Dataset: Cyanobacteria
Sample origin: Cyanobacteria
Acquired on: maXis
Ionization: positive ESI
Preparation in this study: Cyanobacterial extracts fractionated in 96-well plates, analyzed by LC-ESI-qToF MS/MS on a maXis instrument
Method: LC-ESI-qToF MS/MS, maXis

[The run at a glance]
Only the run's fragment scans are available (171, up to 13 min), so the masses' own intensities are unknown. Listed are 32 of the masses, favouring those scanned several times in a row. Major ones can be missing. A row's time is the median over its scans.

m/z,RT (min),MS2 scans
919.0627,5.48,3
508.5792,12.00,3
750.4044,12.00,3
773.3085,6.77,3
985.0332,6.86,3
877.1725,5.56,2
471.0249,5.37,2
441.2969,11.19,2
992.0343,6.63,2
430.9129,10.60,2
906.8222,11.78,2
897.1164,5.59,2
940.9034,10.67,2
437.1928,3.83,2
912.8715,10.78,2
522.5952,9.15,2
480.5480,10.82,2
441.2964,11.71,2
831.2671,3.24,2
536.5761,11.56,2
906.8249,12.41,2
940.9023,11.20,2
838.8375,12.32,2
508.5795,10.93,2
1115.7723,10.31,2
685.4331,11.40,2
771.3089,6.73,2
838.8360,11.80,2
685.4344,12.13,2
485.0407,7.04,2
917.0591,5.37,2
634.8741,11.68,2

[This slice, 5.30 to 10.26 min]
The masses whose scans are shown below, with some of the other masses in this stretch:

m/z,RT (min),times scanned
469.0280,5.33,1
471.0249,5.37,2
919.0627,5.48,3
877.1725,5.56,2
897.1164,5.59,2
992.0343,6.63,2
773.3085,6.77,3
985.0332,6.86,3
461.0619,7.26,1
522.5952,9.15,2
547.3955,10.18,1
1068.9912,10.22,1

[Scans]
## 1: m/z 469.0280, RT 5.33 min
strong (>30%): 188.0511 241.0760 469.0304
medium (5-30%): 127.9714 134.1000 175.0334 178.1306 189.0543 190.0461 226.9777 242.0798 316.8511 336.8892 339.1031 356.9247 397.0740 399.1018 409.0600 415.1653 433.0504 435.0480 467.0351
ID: Ion formula probably C19H21Cl3N2NaO2S+.

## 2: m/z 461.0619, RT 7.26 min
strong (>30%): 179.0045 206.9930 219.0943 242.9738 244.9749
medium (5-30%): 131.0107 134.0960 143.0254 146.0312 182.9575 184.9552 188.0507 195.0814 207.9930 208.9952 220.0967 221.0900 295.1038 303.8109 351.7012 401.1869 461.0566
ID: Tentatively Barbamide, COC(=CC(=O)N(C)C(Cc1ccccc1)c1nccs1)CC(C)C(Cl)(Cl)Cl (C20H23Cl3N2O2S, [M+H]+).
Structure candidates for C20H23Cl3N2O2S [M+H]+, most likely first: Barbamide, COC(=CC(=O)N(C)C(Cc1ccccc1)c1nccs1)CC(C)C(Cl)(Cl)Cl (59%); not listed (41%)
Annotated peaks: 461.0566 C20H24Cl3N2O2S+ precursor; 206.9930 C9H4ClN2O2+; 134.0960 C9H12N+

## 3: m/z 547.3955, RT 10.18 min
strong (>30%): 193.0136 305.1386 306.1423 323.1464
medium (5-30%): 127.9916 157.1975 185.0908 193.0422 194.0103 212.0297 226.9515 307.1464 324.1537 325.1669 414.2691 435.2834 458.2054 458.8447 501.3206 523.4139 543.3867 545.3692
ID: [M+H]+ of C33H54O6; a weak lead is Tris(2-ethylhexyl)trimellitate, CCCCC(CC)COC(=O)c1ccc(C(=O)OCC(CC)CCCC)c(C(=O)OCC(CC)CCCC)c1 or something close to it. Likely class: Benzene and substituted derivatives.
Structure candidates for C33H54O6 [M+H]+, most likely first: Tris(2-ethylhexyl)trimellitate, CCCCC(CC)COC(=O)c1ccc(C(=O)OCC(CC)CCCC)c(C(=O)OCC(CC)CCCC)c1 (30%); trioctyl benzene-1,2,4-tricarboxylate, CCCCCCCCOC(=O)c1ccc(C(=O)OCCCCCCCC)c(C(=O)OCCCCCCCC)c1 (16%); CCCCCC(C)COC(=O)c1ccc(C(=O)OCCC(C)CCCC)c(C(=O)OCCCCC(C)CC)c1 (4%); not listed (50%)
Annotated peaks: 325.1669 C17H25O6+; 323.1464 C17H23O6+; 305.1386 C17H21O5+; 193.0136 C9H5O5+

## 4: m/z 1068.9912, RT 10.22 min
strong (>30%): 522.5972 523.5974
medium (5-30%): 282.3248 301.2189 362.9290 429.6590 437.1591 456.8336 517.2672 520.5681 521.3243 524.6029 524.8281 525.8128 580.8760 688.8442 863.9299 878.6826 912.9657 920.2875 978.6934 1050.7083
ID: Ion formula probably C69H130NO6+. Some main peaks are unassigned, so the spectrum may be mixed.

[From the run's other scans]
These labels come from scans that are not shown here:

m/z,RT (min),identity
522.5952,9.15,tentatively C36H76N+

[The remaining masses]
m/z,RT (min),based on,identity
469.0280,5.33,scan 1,tentatively C19H21Cl3N2NaO2S+
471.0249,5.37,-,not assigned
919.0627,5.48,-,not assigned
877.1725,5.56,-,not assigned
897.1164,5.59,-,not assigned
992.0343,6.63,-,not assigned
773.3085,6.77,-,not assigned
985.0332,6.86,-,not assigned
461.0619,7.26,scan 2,"tentatively Barbamide, C20H23Cl3N2O2S [M+H]+"
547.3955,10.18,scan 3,"tentatively Tris(2-ethylhexyl)trimellitate or an isomer, C33H54O6 [M+H]+, usually a lab contaminant"
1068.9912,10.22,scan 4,tentatively C69H130NO6+ (the spectrum may be mixed)